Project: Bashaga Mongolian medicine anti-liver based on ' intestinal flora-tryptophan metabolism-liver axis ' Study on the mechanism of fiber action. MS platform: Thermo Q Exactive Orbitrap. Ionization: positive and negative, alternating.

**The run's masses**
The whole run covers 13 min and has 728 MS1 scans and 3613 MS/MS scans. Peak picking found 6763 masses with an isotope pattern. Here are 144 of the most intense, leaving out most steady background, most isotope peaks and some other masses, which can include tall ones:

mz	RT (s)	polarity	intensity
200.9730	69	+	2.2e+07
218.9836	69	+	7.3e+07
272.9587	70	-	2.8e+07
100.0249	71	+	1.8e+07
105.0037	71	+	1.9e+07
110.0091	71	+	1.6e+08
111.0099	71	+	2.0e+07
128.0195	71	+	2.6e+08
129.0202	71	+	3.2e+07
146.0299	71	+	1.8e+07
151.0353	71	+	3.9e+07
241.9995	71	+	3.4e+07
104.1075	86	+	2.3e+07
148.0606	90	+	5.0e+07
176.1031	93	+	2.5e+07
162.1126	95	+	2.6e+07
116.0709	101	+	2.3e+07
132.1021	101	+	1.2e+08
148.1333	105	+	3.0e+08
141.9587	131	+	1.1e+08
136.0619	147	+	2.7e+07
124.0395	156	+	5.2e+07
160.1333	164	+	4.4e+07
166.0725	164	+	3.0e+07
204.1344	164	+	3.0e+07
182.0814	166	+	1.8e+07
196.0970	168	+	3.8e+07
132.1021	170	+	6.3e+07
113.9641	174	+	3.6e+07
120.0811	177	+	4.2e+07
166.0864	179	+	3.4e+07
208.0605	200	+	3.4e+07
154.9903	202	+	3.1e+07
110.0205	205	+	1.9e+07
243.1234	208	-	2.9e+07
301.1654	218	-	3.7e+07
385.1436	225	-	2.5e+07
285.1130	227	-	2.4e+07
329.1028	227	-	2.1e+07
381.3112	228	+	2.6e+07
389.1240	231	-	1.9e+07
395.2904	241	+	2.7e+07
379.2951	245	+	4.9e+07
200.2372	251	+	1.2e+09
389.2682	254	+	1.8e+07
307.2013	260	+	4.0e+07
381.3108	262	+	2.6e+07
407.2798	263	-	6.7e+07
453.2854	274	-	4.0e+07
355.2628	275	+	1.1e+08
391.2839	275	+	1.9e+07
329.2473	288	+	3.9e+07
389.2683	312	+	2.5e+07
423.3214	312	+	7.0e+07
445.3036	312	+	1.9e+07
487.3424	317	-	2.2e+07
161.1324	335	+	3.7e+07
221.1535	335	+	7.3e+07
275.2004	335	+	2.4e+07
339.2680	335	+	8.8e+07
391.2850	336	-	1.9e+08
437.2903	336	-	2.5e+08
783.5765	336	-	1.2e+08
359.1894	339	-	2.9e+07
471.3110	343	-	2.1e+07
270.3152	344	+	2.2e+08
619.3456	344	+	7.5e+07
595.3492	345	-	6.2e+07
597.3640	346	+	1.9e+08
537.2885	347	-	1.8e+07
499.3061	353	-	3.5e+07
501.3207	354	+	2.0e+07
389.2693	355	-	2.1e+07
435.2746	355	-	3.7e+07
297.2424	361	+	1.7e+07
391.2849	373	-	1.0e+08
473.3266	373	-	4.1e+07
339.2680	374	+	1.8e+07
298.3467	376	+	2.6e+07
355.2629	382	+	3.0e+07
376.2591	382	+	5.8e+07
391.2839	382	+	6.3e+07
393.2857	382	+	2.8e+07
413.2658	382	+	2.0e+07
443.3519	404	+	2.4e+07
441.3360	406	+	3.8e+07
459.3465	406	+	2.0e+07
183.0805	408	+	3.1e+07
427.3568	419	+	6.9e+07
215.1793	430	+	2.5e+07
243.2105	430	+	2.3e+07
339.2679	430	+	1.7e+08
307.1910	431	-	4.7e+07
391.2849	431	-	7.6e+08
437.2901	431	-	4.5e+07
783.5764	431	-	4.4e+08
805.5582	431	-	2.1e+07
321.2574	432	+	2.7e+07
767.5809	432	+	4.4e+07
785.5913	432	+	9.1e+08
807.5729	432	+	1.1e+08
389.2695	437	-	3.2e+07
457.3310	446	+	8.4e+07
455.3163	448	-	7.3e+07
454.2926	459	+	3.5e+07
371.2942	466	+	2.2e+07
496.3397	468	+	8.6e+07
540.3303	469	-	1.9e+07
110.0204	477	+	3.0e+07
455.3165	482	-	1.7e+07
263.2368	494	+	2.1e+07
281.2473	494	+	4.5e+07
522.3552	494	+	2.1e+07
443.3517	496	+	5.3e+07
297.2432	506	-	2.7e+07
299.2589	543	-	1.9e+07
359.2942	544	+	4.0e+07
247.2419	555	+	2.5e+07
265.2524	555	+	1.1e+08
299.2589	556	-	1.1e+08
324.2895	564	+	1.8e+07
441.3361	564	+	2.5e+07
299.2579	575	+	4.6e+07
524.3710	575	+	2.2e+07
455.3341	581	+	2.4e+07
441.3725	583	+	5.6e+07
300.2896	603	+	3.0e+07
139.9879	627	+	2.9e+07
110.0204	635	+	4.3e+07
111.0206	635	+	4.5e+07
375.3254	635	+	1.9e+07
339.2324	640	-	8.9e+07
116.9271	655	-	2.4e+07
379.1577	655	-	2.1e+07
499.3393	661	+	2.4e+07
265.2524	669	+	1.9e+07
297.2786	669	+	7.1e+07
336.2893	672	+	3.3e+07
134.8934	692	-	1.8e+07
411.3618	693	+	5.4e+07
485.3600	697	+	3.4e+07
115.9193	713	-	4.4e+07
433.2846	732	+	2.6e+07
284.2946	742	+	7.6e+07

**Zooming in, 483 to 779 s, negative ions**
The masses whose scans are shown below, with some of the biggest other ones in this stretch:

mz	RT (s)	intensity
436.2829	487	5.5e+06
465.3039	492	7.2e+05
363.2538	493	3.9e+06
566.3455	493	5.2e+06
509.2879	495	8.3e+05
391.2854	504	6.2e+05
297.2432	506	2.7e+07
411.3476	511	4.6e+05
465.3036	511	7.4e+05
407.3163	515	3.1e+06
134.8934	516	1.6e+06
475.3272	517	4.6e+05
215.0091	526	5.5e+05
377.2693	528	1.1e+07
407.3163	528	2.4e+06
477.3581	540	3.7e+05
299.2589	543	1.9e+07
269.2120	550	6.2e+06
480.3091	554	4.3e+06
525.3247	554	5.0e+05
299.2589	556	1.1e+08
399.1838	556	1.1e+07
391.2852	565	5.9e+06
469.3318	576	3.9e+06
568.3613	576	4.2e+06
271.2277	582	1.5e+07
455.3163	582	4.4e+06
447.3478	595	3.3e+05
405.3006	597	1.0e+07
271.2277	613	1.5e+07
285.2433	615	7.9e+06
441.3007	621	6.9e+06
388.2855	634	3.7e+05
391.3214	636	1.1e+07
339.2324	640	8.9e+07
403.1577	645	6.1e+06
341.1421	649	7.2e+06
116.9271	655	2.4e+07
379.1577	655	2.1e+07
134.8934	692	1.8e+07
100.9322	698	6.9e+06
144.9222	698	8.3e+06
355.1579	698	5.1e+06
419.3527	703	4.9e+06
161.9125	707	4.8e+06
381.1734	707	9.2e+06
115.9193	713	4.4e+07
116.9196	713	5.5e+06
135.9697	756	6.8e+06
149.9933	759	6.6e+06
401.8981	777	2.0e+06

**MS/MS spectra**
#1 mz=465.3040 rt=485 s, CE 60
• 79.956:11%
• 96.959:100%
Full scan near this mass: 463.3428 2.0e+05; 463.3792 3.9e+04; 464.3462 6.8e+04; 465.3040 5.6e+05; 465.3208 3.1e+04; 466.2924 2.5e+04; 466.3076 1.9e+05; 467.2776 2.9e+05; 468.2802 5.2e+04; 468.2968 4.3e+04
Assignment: The ion is C27H45O4S-.

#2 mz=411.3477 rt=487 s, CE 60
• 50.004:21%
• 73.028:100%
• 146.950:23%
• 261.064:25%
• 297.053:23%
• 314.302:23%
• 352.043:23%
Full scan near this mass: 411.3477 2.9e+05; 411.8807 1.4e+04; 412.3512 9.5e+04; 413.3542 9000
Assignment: Ion formula probably C25H47O4-. Much of the strong signal is not assigned to this ion.

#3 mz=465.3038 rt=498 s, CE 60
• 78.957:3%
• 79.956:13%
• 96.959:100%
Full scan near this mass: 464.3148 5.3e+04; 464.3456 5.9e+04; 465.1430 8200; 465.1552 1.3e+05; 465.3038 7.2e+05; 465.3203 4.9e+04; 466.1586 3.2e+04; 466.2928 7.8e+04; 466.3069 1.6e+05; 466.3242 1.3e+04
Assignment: The ion is C27H45O4S-.

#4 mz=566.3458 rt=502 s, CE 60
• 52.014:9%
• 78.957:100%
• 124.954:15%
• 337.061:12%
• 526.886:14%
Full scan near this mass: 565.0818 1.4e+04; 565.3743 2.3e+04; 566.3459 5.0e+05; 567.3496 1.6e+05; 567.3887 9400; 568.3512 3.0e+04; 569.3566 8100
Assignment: Ion formula probably C27H53NO9P-. Much of the strong signal is not assigned to this ion.

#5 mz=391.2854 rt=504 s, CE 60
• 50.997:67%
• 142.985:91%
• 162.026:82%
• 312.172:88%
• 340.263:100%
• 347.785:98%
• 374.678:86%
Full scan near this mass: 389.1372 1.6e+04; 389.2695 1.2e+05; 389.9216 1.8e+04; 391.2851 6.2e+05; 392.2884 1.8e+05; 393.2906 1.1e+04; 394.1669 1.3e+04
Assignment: Ion formula probably C24H39O4-. Much of the strong signal is not assigned to this ion.

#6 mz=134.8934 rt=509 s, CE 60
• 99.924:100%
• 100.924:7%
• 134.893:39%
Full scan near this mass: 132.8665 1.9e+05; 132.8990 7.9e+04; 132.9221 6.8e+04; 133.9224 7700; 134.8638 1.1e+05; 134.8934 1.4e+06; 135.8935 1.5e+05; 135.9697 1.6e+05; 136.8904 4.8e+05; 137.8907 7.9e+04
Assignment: Reads as inorganic or metal-containing ion. A better scan would help confirm this.

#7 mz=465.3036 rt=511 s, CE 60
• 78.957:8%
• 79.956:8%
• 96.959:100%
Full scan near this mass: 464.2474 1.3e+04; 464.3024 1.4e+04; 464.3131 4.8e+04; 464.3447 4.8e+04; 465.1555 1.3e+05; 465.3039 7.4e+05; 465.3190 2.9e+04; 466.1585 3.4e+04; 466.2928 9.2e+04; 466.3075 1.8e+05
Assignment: The ion is C27H45O4S-. Much of the strong signal is not assigned to this ion.

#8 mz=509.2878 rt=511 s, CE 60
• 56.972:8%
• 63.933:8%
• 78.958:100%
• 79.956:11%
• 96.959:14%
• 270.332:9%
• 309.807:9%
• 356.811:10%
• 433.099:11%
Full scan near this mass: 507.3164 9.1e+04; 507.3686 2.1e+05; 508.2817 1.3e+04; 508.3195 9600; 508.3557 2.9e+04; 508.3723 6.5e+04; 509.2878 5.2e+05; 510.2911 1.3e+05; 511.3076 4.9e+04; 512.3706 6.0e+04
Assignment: Ion formula probably C24H46O9P-. A better scan would help confirm this.

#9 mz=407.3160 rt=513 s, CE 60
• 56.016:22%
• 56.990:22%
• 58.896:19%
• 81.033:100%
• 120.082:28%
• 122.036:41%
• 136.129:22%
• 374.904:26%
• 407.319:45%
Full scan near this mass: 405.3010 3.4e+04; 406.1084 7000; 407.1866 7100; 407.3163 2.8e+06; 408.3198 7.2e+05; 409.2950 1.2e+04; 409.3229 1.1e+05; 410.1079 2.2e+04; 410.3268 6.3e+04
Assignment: Ion formula probably C25H43O4-. A better scan would help confirm this. Much of the strong signal is not assigned to this ion.

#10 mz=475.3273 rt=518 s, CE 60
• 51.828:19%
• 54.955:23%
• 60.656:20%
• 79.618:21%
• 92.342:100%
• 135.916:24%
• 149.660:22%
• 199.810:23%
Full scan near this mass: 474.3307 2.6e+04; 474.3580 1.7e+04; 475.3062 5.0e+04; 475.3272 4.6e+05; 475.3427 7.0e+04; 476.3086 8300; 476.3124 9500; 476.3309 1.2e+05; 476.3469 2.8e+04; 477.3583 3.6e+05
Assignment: Ion formula probably C25H47O8-. Much of the strong signal is not assigned to this ion.

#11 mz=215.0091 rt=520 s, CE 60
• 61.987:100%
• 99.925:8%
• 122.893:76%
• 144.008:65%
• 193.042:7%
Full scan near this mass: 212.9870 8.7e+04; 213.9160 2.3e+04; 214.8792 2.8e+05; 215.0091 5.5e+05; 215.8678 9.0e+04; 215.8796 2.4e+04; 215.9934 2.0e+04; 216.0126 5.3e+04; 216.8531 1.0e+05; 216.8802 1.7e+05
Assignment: Reads as inorganic or metal-containing ion.

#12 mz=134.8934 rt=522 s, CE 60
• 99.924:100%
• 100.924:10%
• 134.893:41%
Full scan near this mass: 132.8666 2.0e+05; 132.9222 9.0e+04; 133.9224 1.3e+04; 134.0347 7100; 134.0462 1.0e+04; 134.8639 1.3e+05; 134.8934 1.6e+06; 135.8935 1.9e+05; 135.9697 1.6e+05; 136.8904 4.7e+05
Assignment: Reads as inorganic or metal-containing ion. A better scan would help confirm this.

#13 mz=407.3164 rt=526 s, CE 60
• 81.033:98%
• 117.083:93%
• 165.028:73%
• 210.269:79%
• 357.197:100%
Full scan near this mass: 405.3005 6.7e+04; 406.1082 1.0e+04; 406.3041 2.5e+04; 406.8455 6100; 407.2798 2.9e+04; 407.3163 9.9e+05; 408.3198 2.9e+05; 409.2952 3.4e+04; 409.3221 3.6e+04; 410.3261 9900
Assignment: Ion formula probably C25H43O4-. A better scan would help confirm this. Much of the strong signal is not assigned to this ion.

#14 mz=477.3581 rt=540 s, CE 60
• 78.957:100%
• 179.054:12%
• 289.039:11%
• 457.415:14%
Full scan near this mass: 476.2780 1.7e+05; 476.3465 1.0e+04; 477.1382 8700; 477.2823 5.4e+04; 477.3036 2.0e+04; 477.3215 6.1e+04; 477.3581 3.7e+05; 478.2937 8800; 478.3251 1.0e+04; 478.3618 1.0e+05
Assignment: Ion formula probably C29H49O5-. Much of the strong signal is not assigned to this ion.

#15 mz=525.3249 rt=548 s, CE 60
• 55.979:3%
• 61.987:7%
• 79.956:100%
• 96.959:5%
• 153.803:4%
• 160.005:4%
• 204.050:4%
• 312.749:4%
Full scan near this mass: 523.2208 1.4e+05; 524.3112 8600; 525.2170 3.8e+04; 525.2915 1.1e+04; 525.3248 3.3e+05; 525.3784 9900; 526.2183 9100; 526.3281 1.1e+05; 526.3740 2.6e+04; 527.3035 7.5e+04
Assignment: Ion formula probably C29H49O6S-. This ion alone may not settle the call. Much of the strong signal is not assigned to this ion.

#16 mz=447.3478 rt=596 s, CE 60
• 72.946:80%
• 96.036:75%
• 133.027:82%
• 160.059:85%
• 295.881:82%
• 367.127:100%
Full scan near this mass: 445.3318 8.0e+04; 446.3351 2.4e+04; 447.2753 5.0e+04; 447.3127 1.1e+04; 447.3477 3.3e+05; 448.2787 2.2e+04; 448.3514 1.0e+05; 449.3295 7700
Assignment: Ion formula probably C28H47O4-. Much of the strong signal is not assigned to this ion.

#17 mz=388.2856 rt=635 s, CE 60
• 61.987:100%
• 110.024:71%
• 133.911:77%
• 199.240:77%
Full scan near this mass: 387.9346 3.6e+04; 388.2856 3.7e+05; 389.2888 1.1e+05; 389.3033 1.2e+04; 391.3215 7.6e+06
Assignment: Ion formula probably C24H38NO3-. Much of the strong signal is not assigned to this ion.

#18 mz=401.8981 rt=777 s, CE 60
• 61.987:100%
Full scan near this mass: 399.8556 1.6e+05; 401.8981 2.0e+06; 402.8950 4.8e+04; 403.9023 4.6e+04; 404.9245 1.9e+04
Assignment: Reads as inorganic or metal-containing ion.

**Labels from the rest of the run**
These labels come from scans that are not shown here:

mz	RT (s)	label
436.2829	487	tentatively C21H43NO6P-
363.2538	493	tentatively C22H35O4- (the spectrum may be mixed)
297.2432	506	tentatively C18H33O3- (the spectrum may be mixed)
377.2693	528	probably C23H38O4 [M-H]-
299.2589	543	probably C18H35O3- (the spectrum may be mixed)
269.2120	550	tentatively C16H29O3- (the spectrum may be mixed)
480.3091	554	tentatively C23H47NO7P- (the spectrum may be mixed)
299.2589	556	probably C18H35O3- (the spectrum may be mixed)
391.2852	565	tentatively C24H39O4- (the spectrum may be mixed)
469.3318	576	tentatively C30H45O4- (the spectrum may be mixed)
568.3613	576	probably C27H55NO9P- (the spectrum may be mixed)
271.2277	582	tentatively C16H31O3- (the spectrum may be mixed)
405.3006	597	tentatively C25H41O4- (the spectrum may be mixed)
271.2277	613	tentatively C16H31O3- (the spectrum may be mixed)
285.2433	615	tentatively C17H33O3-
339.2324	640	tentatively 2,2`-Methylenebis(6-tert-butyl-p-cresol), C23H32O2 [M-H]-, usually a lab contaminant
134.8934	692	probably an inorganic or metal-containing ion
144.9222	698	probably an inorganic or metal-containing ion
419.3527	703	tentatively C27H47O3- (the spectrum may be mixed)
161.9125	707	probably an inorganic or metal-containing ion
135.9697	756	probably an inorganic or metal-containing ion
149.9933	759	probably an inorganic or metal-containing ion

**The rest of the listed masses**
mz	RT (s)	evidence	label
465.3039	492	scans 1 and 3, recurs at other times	probably C27H45O4S- (perhaps background, or a peak's tail)
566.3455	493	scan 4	tentatively C27H53NO9P- (the spectrum may be mixed)
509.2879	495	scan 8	tentatively C24H46O9P-
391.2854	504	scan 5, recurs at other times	tentatively C24H39O4- (the spectrum may be mixed) (perhaps background, or a peak's tail)
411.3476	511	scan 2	tentatively C25H47O4- (the spectrum may be mixed)
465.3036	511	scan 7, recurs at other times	probably C27H45O4S- (the spectrum may be mixed) (perhaps background, or a peak's tail)
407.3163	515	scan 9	tentatively C25H43O4- (the spectrum may be mixed)
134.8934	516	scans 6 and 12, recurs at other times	probably an inorganic or metal-containing ion (perhaps background, or a peak's tail)
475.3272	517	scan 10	tentatively C25H47O8- (the spectrum may be mixed)
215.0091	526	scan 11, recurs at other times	probably an inorganic or metal-containing ion (perhaps background, or a peak's tail)
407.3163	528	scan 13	tentatively C25H43O4- (the spectrum may be mixed)
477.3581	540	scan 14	tentatively C29H49O5- (the spectrum may be mixed)
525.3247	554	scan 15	tentatively C29H49O6S- (the spectrum may be mixed)
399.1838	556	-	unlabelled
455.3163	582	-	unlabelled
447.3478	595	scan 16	tentatively C28H47O4- (the spectrum may be mixed)
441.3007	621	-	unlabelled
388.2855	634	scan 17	tentatively C24H38NO3- (the spectrum may be mixed)
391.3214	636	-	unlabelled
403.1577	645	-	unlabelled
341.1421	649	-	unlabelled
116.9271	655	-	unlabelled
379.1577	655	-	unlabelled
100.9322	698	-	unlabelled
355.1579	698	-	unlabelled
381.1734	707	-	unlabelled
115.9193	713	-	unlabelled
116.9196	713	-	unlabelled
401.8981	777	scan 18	probably an inorganic or metal-containing ion